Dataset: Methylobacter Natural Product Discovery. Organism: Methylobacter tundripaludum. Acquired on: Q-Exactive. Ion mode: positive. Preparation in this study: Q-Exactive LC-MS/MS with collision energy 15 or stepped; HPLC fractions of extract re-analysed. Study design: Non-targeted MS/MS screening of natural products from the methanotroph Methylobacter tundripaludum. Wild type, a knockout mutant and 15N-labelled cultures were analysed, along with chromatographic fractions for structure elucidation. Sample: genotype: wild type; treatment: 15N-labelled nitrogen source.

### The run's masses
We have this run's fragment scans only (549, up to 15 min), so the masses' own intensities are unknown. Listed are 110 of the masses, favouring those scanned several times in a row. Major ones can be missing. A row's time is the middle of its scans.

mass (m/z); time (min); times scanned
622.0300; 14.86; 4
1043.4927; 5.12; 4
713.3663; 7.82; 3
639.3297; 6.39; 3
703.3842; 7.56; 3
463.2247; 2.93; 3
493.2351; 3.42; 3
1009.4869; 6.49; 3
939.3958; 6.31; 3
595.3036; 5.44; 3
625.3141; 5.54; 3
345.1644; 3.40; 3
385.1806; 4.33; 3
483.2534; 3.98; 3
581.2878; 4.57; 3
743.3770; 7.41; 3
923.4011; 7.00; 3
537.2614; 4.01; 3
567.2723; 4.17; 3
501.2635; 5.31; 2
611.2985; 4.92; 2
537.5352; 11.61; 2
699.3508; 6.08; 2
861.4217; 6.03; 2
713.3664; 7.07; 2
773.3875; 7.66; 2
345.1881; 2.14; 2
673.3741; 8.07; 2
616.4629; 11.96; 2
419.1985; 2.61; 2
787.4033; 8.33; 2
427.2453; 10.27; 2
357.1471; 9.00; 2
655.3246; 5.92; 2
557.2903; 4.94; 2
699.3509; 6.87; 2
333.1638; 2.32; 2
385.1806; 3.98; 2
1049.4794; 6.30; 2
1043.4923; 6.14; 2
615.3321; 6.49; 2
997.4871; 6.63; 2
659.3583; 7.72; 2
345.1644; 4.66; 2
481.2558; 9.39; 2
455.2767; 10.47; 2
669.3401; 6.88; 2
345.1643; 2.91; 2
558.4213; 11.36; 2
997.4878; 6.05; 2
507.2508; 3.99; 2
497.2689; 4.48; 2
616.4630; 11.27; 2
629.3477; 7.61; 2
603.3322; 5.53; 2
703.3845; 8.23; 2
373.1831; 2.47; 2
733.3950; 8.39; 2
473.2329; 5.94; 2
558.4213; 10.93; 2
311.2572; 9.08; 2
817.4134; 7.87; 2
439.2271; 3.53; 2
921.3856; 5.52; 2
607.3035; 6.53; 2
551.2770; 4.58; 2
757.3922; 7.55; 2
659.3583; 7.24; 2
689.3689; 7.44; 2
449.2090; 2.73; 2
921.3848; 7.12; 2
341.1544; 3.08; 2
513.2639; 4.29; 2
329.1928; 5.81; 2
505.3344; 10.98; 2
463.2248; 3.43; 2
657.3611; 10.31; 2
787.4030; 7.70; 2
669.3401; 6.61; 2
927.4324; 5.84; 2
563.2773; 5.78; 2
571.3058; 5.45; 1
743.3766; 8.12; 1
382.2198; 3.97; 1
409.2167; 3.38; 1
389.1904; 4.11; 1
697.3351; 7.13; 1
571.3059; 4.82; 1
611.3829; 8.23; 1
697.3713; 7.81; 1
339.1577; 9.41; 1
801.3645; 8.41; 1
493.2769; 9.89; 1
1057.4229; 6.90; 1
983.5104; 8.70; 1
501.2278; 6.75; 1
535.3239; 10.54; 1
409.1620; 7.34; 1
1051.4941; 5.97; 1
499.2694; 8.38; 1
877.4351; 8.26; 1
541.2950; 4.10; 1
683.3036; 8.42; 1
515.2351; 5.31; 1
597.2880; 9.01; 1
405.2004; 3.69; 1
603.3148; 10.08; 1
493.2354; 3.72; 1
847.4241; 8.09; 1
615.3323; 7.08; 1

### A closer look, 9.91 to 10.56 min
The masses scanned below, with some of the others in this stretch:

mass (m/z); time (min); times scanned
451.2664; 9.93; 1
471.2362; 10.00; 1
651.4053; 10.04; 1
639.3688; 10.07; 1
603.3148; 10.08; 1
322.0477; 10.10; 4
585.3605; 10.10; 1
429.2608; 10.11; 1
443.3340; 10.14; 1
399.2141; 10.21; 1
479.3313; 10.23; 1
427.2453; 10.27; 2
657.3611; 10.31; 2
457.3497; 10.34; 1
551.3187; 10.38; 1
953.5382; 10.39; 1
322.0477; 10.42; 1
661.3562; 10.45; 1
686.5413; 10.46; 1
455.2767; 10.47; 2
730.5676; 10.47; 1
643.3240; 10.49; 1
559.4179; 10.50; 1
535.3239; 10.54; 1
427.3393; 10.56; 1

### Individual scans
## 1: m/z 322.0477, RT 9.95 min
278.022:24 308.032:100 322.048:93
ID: Ranked ion formulas (unconfirmed): C14H13NO6P+ 0.10.

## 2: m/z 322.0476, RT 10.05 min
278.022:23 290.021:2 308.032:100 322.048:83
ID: Ranked ion formulas (unconfirmed): C15H13ClNO5+ 0.23.

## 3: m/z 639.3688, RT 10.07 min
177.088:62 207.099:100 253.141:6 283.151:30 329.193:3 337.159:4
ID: Ranked ion formulas (unconfirmed): C32H56NaO11+ 0.21.

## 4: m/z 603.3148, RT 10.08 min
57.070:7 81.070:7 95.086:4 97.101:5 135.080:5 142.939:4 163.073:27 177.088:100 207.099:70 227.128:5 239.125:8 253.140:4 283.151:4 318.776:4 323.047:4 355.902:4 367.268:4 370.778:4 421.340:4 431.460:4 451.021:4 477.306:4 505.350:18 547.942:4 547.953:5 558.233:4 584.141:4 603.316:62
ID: By mass alone: 81.070 C6H9+, 57.070 C4H9+.

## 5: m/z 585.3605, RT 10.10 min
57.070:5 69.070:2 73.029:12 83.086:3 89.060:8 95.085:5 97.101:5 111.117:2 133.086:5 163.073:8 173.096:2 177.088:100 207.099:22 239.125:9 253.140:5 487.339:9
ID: By mass alone: 89.060 C4H9O2+, 73.029 C3H5O2+, 57.070 C4H9+.

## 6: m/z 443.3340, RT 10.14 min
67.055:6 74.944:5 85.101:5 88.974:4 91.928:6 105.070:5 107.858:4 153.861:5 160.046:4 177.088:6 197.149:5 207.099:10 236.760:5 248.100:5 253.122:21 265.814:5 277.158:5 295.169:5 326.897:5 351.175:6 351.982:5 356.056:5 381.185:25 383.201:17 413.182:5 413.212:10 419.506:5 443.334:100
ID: By mass alone: 105.070 C8H9+, 85.101 C6H13+, 67.055 C5H7+.

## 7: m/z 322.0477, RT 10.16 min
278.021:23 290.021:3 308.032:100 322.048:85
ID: Ranked ion formulas (unconfirmed): C14H13NO6P+ 0.13; C15H13ClNO5+ 0.09.

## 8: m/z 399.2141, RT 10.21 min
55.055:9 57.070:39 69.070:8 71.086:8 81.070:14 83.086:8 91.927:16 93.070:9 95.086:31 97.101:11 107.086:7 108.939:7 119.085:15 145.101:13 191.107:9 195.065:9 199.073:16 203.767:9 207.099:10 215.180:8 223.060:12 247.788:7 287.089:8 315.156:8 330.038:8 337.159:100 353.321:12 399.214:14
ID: C22H32NaO5+; most likely C22H32O5 as [M+Na]+. No structure assigned. This scan alone may not settle the call. (p = 0.72).
Peak assignments: 55.055: C4H7+; 57.070: C4H9+; 69.070: C5H9+; 71.086: C5H11+; 81.070: C6H9+; 83.086: C6H11+; 93.070: C7H9+; 95.086: C7H11+; 97.101: C7H13+; 107.086: C8H11+; 119.085: C9H11+; 145.101: C11H13+; 191.107: C12H15O2+; 195.065: C10H11O4+; 199.073: C11H12NaO2+; 215.180: C16H23+ loss of C6H9NaO5; 223.060: C11H11O5+ loss of C11H21Na; 287.089: C14H16NaO5+ loss of C8H16; 315.156: C17H24NaO4+ loss of C5H8O; 399.214: C22H32NaO5+ precursor

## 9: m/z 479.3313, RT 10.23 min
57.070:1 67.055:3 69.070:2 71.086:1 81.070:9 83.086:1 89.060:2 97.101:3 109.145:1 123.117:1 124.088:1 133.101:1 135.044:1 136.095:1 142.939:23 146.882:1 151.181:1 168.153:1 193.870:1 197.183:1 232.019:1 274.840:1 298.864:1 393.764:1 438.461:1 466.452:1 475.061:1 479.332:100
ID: By mass alone: 123.117 C9H15+, 97.101 C7H13+, 89.060 C4H9O2+, 81.070 C6H9+, 69.070 C5H9+, 67.055 C5H7+.

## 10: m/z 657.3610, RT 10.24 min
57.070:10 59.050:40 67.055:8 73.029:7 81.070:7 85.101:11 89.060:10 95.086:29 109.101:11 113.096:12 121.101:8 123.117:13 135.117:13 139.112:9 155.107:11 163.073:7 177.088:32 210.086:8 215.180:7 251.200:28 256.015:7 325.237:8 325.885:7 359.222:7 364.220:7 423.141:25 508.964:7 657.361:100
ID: Tentative composition C35H54NaO10+. This scan alone may not settle the call. (p = 0.68).
Peak assignments: 57.070: C4H9+; 59.050: C3H7O+; 67.055: C5H7+; 73.029: C3H5O2+; 81.070: C6H9+; 85.101: C6H13+; 95.086: C7H11+; 109.101: C8H13+; 113.096: C7H13O+; 121.101: C9H13+; 123.117: C9H15+; 135.117: C10H15+; 139.112: C9H15O+; 155.107: C9H15O2+; 163.073: C8H12NaO2+; 215.180: C16H23+; 251.200: C16H27O2+; 359.222: C22H31O4+; 657.361: C35H54NaO10+ precursor

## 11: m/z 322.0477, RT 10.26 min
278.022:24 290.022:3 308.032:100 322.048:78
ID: Ranked ion formulas (unconfirmed): C14H13NO6P+ 0.14; C15H13ClNO5+ 0.09.

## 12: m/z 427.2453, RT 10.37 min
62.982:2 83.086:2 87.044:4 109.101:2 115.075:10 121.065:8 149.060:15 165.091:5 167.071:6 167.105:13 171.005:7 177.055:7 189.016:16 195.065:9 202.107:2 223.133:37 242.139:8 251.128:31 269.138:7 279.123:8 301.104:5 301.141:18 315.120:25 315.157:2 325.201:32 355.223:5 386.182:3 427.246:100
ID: C24H36NaO5+; most likely C24H36O5 as [M+Na]+. No structure assigned. (p = 0.76). Class: Benzene and substituted derivatives. This scan alone may not settle the call.
Chance of each structure for C24H36O5 [M+Na]+: 2-O-octanoyl 1-O-octyl benzene-1,2-dicarboxylate, CCCCCCCCOC(=O)c1ccccc1C(=O)OC(=O)CCCCCCC (0.08); CCCCC(CC)COC(=O)c1ccccc1C(=O)OCC(CC)CCC(C)=O (in silico) (0.04); something else (0.88)
Peak assignments: 83.086: C6H11+; 87.044: C4H7O2+; 109.101: C8H13+; 115.075: C6H11O2+; 121.065: C8H9O+; 149.060: C9H9O2+; 165.091: C10H13O2+; 167.071: C9H11O3+; 167.105: C8H16NaO2+; 177.055: C10H9O3+; 189.016: C8H6NaO4+; 195.065: C10H11O4+; 223.133: C13H19O3+; 251.128: C14H19O4+ loss of C10H17NaO; 269.138: C14H21O5+ loss of C10H15Na; 279.123: C15H19O5+ loss of C9H17Na; 301.104: C15H18NaO5+ loss of C9H18; 301.141: C16H22NaO4+ loss of C8H14O; 315.120: C16H20NaO5+ loss of C8H16; 315.157: C17H24NaO4+ loss of C7H12O; 325.201: C18H29O5+ loss of C6H7Na; 355.223: C21H32NaO3+ loss of C3H4O2; 427.246: C24H36NaO5+ precursor

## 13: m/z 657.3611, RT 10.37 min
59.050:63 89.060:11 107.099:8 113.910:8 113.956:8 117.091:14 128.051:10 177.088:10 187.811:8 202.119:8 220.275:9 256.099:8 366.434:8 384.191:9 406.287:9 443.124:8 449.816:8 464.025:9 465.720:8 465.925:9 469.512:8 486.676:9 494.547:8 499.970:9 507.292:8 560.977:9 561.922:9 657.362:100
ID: Tentative composition C35H54NaO10+. This scan alone may not settle the call.

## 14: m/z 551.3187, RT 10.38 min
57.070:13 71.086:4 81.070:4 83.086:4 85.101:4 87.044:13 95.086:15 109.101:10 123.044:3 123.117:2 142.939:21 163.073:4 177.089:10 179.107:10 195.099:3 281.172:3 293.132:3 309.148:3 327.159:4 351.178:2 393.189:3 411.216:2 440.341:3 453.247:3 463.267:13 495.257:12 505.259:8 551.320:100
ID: Tentative composition C28H48NaO9+. (p = 0.65).
Peak assignments: 57.070: C4H9+; 71.086: C5H11+; 81.070: C6H9+; 83.086: C6H11+; 85.101: C6H13+; 87.044: C4H7O2+; 95.086: C7H11+; 109.101: C8H13+; 123.044: C7H7O2+; 123.117: C9H15+; 163.073: C8H12NaO2+; 179.107: C11H15O2+; 195.099: C9H16NaO3+; 281.172: C14H26NaO4+; 351.178: C17H28NaO6+; 393.189: C19H30NaO7+ loss of C9H18O2; 463.267: C24H40NaO7+ loss of C4H8O2; 495.257: C24H40NaO9+ loss of C4H8; 551.320: C28H48NaO9+ precursor

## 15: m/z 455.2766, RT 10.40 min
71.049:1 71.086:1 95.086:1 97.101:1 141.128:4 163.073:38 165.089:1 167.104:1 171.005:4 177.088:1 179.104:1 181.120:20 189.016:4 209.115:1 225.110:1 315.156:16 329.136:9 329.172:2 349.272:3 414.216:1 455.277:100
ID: C26H40NaO5+; most likely C26H40O5 as [M+Na]+. No structure assigned. This scan alone may not settle the call. (p = 0.71).
Peak assignments: 141.128: C9H17O+; 163.073: C8H12NaO2+; 181.120: C9H18NaO2+; 189.016: C8H6NaO4+; 315.156: C17H24NaO4+ loss of C9H16O; 329.136: C17H22NaO5+ loss of C9H18; 329.172: C18H26NaO4+ loss of C8H14O; 455.277: C26H40NaO5+ precursor

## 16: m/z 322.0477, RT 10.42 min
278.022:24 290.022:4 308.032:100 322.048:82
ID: Ranked ion formulas (unconfirmed): C14H13NO6P+ 0.10; C15H13ClNO5+ 0.09.

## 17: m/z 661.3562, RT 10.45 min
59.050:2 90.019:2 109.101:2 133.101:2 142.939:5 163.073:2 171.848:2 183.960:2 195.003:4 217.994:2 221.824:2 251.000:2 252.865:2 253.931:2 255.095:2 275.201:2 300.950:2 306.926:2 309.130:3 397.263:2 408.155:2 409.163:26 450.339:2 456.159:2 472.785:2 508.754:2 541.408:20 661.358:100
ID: By mass alone: 133.101 C10H13+, 109.101 C8H13+, 59.050 C3H7O+.

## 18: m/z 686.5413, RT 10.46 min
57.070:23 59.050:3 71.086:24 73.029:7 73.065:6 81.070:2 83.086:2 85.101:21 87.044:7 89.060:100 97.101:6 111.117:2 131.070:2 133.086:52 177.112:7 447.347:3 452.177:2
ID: Tentatively CCCCCCCCCCCCCCCOCCOCCOCCOCCOCCOCCOCCOCCOCCOCCO or a related isomer (C35H72O11, [M+NH4]+). (p = 0.52). Class: Organooxygen compounds.
Chance of each structure for C35H72O11 [M+NH4]+: CCCCCCCCCCCCCCCOCCOCCOCCOCCOCCOCCOCCOCCOCCOCCO (0.40); something else (0.60)
Peak assignments: 57.070: C4H9+; 71.086: C5H11+; 73.029: C3H5O2+; 73.065: C4H9O+; 85.101: C6H13+; 87.044: C4H7O2+; 89.060: C4H9O2+; 97.101: C7H13+; 133.086: C6H13O3+; 177.112: C8H17O4+

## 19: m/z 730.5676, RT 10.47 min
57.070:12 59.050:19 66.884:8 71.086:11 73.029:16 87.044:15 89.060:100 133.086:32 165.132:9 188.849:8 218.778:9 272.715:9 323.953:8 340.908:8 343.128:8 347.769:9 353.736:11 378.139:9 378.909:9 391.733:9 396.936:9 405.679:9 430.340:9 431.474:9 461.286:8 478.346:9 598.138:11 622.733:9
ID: C37H80NO12+; most likely C37H76O12 as [M+NH4]+. No structure assigned. (p = 0.73). Class: Organooxygen compounds.
Peak assignments: 57.070: C4H9+; 59.050: C3H7O+; 71.086: C5H11+; 73.029: C3H5O2+; 87.044: C4H7O2+; 89.060: C4H9O2+; 133.086: C6H13O3+

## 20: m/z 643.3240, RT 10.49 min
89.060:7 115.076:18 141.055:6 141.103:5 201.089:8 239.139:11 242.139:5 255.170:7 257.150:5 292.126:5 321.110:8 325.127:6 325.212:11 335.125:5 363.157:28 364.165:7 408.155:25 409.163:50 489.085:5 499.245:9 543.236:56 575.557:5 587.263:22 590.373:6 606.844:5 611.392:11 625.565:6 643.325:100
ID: Losses from the precursor: C4H8 to 587.263. By mass alone: 141.103 C7H13N2O+, 141.055 C7H9O3+, 115.076 C6H11O2+, 89.060 C4H9O2+.

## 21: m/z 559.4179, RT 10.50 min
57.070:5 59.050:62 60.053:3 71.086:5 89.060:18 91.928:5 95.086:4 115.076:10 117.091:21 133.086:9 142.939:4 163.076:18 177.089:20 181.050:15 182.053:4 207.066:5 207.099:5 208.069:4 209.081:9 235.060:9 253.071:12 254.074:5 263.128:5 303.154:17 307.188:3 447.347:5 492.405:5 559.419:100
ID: By mass alone: 133.086 C6H13O3+, 117.091 C6H13O2+, 115.076 C6H11O2+, 95.086 C7H11+, 89.060 C4H9O2+, 71.086 C5H11+, 59.050 C3H7O+, 57.070 C4H9+.

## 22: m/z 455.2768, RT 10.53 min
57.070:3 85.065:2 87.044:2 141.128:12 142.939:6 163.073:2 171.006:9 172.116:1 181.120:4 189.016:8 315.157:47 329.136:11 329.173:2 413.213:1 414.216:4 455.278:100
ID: C26H40NaO5+; most likely C26H40O5 as [M+Na]+. No structure assigned. (p = 0.82). Class: Benzene and substituted derivatives.
Peak assignments: 57.070: C4H9+; 85.065: C5H9O+; 141.128: C9H17O+; 163.073: C8H12NaO2+; 181.120: C9H18NaO2+; 189.016: C8H6NaO4+; 315.157: C17H24NaO4+ loss of C9H16O; 329.136: C17H22NaO5+ loss of C9H18; 329.173: C18H26NaO4+ loss of C8H14O; 455.278: C26H40NaO5+ precursor

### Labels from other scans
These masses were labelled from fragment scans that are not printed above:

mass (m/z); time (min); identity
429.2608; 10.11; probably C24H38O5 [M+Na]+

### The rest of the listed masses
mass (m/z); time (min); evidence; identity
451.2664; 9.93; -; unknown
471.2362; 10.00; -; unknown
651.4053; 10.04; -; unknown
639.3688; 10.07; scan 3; unknown
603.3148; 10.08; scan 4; unknown
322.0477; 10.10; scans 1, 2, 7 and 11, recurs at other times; unknown (perhaps background, or a peak's tail)
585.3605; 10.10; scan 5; unknown
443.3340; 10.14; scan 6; unknown
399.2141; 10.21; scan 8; probably C22H32O5 [M+Na]+
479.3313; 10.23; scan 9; unknown
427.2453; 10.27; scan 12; probably C24H36O5 [M+Na]+
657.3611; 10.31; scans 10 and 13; tentatively C35H54NaO10+
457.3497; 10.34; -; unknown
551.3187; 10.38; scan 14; tentatively C28H48NaO9+
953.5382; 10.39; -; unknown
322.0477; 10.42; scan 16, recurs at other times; unknown (perhaps background, or a peak's tail)
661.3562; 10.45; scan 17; unknown
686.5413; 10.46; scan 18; tentatively CCCCCCCCCCCCCCCOCCOCCOCCOCCOCCOCCOCCOCCOCCOCCO or an isomer, C35H72O11 [M+NH4]+, usually a lab contaminant
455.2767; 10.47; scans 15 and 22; probably C26H40O5 [M+Na]+
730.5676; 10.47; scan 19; probably C37H76O12 [M+NH4]+
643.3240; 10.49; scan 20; unknown
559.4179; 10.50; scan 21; unknown
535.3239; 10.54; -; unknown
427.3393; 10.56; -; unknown